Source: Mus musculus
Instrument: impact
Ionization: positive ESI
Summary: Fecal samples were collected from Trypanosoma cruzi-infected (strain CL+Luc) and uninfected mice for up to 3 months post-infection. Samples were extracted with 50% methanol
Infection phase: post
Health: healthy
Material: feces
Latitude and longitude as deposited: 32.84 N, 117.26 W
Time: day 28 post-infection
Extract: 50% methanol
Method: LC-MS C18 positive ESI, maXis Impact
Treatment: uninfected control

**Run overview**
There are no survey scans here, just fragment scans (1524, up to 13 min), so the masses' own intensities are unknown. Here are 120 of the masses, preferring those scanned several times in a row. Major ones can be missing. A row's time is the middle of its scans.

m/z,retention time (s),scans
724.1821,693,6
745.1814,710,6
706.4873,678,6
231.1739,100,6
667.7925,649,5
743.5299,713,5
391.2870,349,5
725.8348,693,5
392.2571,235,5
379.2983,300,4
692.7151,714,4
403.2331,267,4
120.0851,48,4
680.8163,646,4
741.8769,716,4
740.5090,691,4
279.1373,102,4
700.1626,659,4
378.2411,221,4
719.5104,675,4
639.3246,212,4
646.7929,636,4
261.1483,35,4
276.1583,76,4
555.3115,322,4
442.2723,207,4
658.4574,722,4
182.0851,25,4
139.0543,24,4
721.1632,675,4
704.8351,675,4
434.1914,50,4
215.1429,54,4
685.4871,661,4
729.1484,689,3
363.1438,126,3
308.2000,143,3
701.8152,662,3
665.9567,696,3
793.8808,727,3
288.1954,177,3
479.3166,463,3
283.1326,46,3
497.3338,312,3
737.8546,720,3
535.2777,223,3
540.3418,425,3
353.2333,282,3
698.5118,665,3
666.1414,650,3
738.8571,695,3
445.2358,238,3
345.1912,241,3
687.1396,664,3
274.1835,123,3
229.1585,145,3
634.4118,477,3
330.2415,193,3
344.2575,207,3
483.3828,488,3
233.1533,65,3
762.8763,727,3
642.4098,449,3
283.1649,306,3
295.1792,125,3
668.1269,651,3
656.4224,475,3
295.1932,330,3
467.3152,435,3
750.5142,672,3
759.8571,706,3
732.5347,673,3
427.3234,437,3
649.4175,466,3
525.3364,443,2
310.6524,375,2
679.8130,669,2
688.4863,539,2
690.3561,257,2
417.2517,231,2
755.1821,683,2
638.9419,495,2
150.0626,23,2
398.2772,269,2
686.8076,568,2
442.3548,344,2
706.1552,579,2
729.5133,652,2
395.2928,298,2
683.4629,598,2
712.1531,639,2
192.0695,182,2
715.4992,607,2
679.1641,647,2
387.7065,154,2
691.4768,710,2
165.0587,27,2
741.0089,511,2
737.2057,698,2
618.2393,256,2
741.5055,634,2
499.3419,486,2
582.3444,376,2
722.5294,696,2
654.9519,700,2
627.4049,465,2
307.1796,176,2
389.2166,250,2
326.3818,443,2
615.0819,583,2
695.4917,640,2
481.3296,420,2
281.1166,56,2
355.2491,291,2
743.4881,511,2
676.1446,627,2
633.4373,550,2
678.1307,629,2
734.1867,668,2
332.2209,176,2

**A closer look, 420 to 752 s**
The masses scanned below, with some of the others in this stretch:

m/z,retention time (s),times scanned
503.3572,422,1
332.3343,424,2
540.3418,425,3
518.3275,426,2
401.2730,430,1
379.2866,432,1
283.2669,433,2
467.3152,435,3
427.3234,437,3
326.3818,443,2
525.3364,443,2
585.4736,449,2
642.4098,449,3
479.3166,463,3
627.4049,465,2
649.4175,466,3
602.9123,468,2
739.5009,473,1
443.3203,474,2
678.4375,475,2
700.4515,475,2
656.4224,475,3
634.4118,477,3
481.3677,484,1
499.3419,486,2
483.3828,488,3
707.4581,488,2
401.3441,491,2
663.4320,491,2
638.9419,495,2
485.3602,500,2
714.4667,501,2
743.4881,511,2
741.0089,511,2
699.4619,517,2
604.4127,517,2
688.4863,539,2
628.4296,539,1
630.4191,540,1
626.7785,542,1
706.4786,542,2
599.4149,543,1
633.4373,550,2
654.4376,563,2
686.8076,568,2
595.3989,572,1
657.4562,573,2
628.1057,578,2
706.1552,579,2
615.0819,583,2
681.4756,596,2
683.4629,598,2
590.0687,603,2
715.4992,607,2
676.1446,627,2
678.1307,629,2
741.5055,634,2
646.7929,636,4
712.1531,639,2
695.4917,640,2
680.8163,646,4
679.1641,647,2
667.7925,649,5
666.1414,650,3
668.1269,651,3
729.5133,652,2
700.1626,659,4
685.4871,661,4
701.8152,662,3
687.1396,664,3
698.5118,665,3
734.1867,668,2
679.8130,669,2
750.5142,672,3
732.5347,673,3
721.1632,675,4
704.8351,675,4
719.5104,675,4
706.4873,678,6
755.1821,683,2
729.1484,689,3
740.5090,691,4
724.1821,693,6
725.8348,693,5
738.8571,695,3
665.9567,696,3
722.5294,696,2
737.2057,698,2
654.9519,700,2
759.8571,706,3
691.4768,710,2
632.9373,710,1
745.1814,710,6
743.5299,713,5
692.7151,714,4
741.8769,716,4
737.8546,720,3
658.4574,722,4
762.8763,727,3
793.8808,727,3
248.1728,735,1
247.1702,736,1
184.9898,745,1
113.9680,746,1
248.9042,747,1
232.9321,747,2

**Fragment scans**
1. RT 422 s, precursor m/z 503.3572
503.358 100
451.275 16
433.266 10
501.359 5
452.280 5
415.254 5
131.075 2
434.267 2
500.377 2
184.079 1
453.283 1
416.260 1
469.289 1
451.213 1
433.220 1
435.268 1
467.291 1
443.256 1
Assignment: Best ion formula, uncertain: C25H52NaO8+. This ion alone may not settle the call.

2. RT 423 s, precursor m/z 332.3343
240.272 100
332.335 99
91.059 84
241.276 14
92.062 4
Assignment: The ion is C23H42N+. A better scan would help confirm this. Much of the strong signal is not assigned to this ion.

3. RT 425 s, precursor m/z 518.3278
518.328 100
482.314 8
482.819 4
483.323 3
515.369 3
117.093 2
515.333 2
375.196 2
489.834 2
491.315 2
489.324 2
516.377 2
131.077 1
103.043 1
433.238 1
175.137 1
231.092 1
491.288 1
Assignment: Best ion formula, uncertain: C26H49NO7P+. A better scan would help confirm this.

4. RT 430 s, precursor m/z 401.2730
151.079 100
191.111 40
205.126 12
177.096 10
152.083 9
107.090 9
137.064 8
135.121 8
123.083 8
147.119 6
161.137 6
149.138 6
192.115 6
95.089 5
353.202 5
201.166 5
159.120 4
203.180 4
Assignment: Best ion formula, uncertain: C25H37O4+. A better scan would help confirm this. Much of the strong signal is not assigned to this ion.

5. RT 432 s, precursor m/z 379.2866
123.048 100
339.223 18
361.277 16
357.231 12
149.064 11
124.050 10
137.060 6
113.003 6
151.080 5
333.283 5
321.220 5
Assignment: C23H39O4+; most likely C23H38O4 as [M+H]+. No structure assigned. Much of the strong signal is not assigned to this ion.

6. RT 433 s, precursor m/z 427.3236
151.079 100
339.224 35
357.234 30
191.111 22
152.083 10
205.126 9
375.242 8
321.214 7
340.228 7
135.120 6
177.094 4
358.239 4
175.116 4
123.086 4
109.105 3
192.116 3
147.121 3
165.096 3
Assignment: C28H43O3+; most likely C28H42O3 as [M+H]+. No structure assigned. Much of the strong signal is not assigned to this ion.

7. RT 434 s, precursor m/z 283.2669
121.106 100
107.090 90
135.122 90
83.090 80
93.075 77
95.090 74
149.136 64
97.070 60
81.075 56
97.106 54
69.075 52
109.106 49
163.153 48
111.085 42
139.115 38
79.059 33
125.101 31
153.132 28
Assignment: Best ion formula, uncertain: C18H35O2+. A better scan would help confirm this. Much of the strong signal is not assigned to this ion.

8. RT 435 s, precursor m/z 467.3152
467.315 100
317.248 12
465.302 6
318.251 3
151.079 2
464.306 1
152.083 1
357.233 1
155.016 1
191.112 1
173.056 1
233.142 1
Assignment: Best ion formula, uncertain: C28H44NaO4+. A better scan would help confirm this.

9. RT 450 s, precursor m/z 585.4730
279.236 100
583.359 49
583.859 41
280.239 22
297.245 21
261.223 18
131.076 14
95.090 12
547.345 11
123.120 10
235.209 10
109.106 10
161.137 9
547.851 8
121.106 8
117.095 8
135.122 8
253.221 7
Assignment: Best ion formula, uncertain: C34H65O7+. A better scan would help confirm this.

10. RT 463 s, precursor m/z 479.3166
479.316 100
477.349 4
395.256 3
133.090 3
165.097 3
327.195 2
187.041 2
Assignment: Best ion formula, uncertain: C29H44NaO4+.

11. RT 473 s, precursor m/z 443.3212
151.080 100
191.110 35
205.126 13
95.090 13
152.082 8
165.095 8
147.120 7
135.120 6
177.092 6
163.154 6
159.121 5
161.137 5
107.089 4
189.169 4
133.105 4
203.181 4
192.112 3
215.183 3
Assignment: Best ion formula, uncertain: C28H43O4+. A better scan would help confirm this. Much of the strong signal is not assigned to this ion.

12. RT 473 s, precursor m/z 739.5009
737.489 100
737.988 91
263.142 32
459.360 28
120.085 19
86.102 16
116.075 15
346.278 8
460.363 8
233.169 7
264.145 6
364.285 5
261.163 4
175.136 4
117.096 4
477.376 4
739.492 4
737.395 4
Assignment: Best ion formula, uncertain: C42H67N4O7+. A better scan would help confirm this.

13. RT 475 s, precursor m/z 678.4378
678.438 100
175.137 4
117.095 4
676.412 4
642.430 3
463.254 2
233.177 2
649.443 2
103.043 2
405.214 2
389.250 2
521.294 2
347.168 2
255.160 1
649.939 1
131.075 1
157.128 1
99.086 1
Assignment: No formula scored well. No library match.

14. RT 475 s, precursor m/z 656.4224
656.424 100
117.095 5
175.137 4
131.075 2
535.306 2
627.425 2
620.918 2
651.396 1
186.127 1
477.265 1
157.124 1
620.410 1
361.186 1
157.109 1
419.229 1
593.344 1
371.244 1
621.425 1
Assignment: No formula scored well. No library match.

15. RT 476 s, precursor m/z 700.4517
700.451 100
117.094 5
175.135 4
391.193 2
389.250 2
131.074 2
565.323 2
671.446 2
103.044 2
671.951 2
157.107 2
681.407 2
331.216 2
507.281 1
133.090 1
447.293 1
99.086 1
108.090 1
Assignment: No formula scored well. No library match.

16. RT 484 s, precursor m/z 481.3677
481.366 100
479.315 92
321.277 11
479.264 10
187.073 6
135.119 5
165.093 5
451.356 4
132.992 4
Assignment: Best ion formula, uncertain: C30H50NaO3+. This ion alone may not settle the call.

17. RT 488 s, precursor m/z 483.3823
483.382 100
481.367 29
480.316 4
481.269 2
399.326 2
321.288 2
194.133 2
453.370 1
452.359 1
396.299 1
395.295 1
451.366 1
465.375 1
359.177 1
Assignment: Best ion formula, uncertain: C30H52NaO3+. A better scan would help confirm this.

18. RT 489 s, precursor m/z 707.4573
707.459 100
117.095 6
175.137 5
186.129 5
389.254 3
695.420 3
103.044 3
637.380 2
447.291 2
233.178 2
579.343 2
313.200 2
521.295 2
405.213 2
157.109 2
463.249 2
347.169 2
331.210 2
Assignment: Best ion formula, uncertain: C34H68NaO13+. A better scan would help confirm this.

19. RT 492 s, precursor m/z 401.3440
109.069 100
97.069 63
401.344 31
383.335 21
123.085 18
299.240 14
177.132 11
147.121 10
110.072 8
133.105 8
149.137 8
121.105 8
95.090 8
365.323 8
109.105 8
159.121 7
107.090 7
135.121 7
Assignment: C27H45O2+; most likely C27H44O2 as [M+H]+. No structure assigned. Much of the strong signal is not assigned to this ion.

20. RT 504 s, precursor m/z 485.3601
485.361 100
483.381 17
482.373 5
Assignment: The ion is C29H50NaO4+. This ion alone may not settle the call.

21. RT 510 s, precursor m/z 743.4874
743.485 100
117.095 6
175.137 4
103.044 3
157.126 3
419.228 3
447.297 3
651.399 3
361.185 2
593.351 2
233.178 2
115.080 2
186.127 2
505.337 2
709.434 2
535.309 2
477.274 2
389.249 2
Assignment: No formula scored well. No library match.

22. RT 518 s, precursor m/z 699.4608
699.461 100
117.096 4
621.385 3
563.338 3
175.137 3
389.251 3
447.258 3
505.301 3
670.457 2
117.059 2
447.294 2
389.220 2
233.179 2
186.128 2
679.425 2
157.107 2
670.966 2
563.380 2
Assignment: No formula scored well. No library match.

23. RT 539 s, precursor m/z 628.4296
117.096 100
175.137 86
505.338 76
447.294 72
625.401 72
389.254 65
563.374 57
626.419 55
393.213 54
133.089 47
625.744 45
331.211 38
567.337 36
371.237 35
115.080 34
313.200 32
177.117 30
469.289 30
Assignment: Likely siloxane background ion. A better scan would help confirm this. Estimated probability 0.93.

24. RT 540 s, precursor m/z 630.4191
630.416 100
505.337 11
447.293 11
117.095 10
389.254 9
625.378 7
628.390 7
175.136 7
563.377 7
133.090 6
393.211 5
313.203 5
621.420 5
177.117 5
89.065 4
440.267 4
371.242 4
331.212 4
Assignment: Likely siloxane background ion. A better scan would help confirm this. Estimated probability 0.93.

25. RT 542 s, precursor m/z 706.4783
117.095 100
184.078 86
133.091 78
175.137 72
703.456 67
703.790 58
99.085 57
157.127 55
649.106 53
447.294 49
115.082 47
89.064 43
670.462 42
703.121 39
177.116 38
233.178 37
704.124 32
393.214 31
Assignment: Precursor loses 2 H2O to 670.462. No formula scored well. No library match.

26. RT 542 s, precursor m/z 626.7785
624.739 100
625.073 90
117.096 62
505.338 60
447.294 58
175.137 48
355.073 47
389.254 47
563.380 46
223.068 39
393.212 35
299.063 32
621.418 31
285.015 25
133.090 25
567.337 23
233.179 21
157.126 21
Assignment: Likely siloxane background ion. Estimated probability 0.95.

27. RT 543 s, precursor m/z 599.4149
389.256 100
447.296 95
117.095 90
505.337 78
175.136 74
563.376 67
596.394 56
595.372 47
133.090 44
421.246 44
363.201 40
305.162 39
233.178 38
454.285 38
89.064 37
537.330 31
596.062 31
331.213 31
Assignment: No formula scored well. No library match.

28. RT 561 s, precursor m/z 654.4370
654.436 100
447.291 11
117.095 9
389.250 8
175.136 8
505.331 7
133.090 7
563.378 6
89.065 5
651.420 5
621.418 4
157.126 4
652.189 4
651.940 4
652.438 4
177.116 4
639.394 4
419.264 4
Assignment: Precursor loses C3H9NO2 to 563.378. No formula scored well. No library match.

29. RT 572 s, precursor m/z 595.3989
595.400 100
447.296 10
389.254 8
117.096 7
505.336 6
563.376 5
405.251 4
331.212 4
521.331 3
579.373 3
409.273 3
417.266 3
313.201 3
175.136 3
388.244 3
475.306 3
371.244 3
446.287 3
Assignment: Precursor loses CH4O to 563.376. No formula scored well. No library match.

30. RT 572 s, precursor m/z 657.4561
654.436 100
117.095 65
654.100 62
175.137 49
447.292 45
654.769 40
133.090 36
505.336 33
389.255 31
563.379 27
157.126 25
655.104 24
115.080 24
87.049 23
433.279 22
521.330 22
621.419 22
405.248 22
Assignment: Best ion formula, uncertain: C34H66NaO10+. The call may need more than this one scan. Much of the strong signal is not assigned to this ion.

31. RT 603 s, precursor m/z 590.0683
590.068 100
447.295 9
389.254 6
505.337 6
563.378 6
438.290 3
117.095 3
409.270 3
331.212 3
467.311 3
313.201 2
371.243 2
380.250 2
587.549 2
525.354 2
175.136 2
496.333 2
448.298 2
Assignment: Likely inorganic or metal-containing ion. A better scan would help confirm this. Estimated probability 0.78.

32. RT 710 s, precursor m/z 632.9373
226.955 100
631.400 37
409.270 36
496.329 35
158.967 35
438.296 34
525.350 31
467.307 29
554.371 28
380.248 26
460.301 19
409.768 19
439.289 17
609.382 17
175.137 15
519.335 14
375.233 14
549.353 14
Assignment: Likely inorganic or metal-containing ion. A better scan would help confirm this. Estimated probability 0.76.

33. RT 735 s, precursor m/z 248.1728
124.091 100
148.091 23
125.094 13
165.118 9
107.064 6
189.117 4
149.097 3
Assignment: Best ion formula, uncertain: C12H19N6+. What was isolated is the M+1 isotope of that ion.

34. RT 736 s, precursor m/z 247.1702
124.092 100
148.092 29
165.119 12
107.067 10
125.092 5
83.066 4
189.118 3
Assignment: Best ion formula, uncertain: C12H19N6+. A better scan would help confirm this. Much of the strong signal is not assigned to this ion.

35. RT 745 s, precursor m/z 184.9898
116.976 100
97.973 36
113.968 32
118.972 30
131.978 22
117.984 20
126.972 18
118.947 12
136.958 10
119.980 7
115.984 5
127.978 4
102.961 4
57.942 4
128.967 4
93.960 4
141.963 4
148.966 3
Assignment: Likely inorganic or metal-containing ion. Estimated probability 0.80.

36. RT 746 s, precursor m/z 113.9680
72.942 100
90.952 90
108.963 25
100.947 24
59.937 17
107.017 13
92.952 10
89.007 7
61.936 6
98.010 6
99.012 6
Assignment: Likely inorganic or metal-containing ion. Estimated probability 0.80.

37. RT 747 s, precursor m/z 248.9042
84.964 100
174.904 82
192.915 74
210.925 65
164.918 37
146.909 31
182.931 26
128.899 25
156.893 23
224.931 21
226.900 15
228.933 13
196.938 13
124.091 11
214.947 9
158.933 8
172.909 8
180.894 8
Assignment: Likely inorganic or metal-containing ion. Estimated probability 0.80.

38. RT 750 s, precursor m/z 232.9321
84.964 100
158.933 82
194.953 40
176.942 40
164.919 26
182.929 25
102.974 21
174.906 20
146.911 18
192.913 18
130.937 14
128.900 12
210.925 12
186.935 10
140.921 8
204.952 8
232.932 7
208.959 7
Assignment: Likely inorganic or metal-containing ion. Estimated probability 0.80.

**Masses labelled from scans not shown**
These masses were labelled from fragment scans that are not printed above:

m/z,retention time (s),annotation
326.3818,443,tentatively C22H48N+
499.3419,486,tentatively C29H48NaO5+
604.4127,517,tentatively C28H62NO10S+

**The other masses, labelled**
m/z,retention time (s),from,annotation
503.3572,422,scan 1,tentatively C25H52NaO8+
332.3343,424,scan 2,probably C23H42N+ (the spectrum may be mixed)
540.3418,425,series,"probably an ethoxylated polymer, one of a series with steps of C2H4O"
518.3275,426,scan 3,"tentatively C26H49NO7P+, in a PEG-type series, so probably a contaminant"
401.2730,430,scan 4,tentatively C25H37O4+ (the spectrum may be mixed)
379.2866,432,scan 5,probably C23H38O4 [M+H]+ (the spectrum may be mixed)
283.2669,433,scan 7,tentatively C18H35O2+ (the spectrum may be mixed)
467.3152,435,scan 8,tentatively C28H44NaO4+
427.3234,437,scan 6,probably C28H42O3 [M+H]+ (the spectrum may be mixed)
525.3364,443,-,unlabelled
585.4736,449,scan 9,tentatively C34H65O7+
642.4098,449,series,"probably an ethoxylated polymer, one of a series with steps of C2H4O"
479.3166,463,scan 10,tentatively C29H44NaO4+
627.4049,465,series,"probably an ethoxylated polymer, one of a series with steps of C2H4O"
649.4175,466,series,"probably an ethoxylated polymer, one of a series with steps of C2H4O"
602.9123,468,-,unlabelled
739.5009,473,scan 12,tentatively C42H67N4O7+
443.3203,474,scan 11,tentatively C28H43O4+ (the spectrum may be mixed)
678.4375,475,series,"probably an ethoxylated polymer, one of a series with steps of C2H4O"
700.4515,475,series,"probably an ethoxylated polymer, one of a series with steps of C2H4O"
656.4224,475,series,"probably an ethoxylated polymer, one of a series with steps of C2H4O"
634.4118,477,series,"probably an ethoxylated polymer, one of a series with steps of C2H4O"
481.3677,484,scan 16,tentatively C30H50NaO3+
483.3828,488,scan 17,tentatively C30H52NaO3+
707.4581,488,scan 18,"tentatively C34H68NaO13+, in a PEG-type series, so probably a contaminant"
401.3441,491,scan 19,probably C27H44O2 [M+H]+ (the spectrum may be mixed)
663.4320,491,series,"probably an ethoxylated polymer, one of a series with steps of C2H4O"
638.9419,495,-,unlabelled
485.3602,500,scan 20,probably C29H50NaO4+
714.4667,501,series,"probably an ethoxylated polymer, one of a series with steps of C2H4O"
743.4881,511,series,"probably an ethoxylated polymer, one of a series with steps of C2H4O"
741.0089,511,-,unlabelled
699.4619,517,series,"probably an ethoxylated polymer, one of a series with steps of C2H4O"
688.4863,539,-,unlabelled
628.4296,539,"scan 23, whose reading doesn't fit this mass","probably an ethoxylated polymer, one of a series with steps of C2H4O"
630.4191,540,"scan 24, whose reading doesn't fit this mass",unlabelled
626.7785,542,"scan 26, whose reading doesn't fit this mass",unlabelled
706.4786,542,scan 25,unlabelled
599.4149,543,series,"probably an ethoxylated polymer, one of a series with steps of C2H4O"
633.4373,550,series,"probably an ethoxylated polymer, one of a series with steps of C2H4O"
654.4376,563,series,"probably an ethoxylated polymer, one of a series with steps of C2H4O"
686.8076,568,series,"probably an ethoxylated polymer, one of a series with steps of C2H4O"
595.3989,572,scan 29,unlabelled
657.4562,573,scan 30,"tentatively C34H66NaO10+ (the spectrum may be mixed), in a PEG-type series, so probably a contaminant"
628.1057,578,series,"probably an ethoxylated polymer, one of a series with steps of C2H4O"
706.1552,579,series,"probably an ethoxylated polymer, one of a series with steps of C2H4O"
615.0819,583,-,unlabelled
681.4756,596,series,"probably an ethoxylated polymer, one of a series with steps of C2H4O"
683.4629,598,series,"probably an ethoxylated polymer, one of a series with steps of C2H4O"
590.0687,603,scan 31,probably an inorganic or metal-containing ion
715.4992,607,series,"probably an ethoxylated polymer, one of a series with steps of C2H4O"
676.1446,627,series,"probably an ethoxylated polymer, one of a series with steps of C2H4O"
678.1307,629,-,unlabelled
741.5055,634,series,"probably an ethoxylated polymer, one of a series with steps of C2H4O"
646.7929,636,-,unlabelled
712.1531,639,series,"probably an ethoxylated polymer, one of a series with steps of C2H4O"
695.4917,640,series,"probably an ethoxylated polymer, one of a series with steps of C2H4O"
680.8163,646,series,"probably an ethoxylated polymer, one of a series with steps of C2H4O"
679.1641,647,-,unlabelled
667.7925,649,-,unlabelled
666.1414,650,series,"probably an ethoxylated polymer, one of a series with steps of C2H4O"
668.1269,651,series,"probably an ethoxylated polymer, one of a series with steps of C2H4O"
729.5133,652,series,"probably an ethoxylated polymer, one of a series with steps of C2H4O"
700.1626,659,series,"probably an ethoxylated polymer, one of a series with steps of C2H4O"
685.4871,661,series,"probably an ethoxylated polymer, one of a series with steps of C2H4O"
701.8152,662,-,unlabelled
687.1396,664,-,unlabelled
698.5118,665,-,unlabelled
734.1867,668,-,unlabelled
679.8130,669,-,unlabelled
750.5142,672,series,"probably an ethoxylated polymer, one of a series with steps of C2H4O"
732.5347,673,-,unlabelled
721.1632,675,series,"probably an ethoxylated polymer, one of a series with steps of C2H4O"
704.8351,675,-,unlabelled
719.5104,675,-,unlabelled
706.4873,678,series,"probably an ethoxylated polymer, one of a series with steps of C2H4O"
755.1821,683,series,"probably an ethoxylated polymer, one of a series with steps of C2H4O"
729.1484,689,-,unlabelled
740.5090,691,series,"probably an ethoxylated polymer, one of a series with steps of C2H4O"
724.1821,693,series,"probably an ethoxylated polymer, one of a series with steps of C2H4O"
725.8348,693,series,"probably an ethoxylated polymer, one of a series with steps of C2H4O"
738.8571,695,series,"probably an ethoxylated polymer, one of a series with steps of C2H4O"
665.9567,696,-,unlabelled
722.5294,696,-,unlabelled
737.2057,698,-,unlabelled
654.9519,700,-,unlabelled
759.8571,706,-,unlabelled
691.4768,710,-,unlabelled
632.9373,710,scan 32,probably an inorganic or metal-containing ion
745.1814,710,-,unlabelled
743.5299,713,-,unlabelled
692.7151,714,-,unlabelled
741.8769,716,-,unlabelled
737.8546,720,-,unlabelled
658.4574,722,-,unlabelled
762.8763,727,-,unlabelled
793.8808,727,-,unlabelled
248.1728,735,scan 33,perhaps an isotope peak of C12H19N6+
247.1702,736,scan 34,tentatively C12H19N6+ (the spectrum may be mixed)
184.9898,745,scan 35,probably an inorganic or metal-containing ion
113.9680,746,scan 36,probably an inorganic or metal-containing ion
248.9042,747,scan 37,probably an inorganic or metal-containing ion
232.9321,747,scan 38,probably an inorganic or metal-containing ion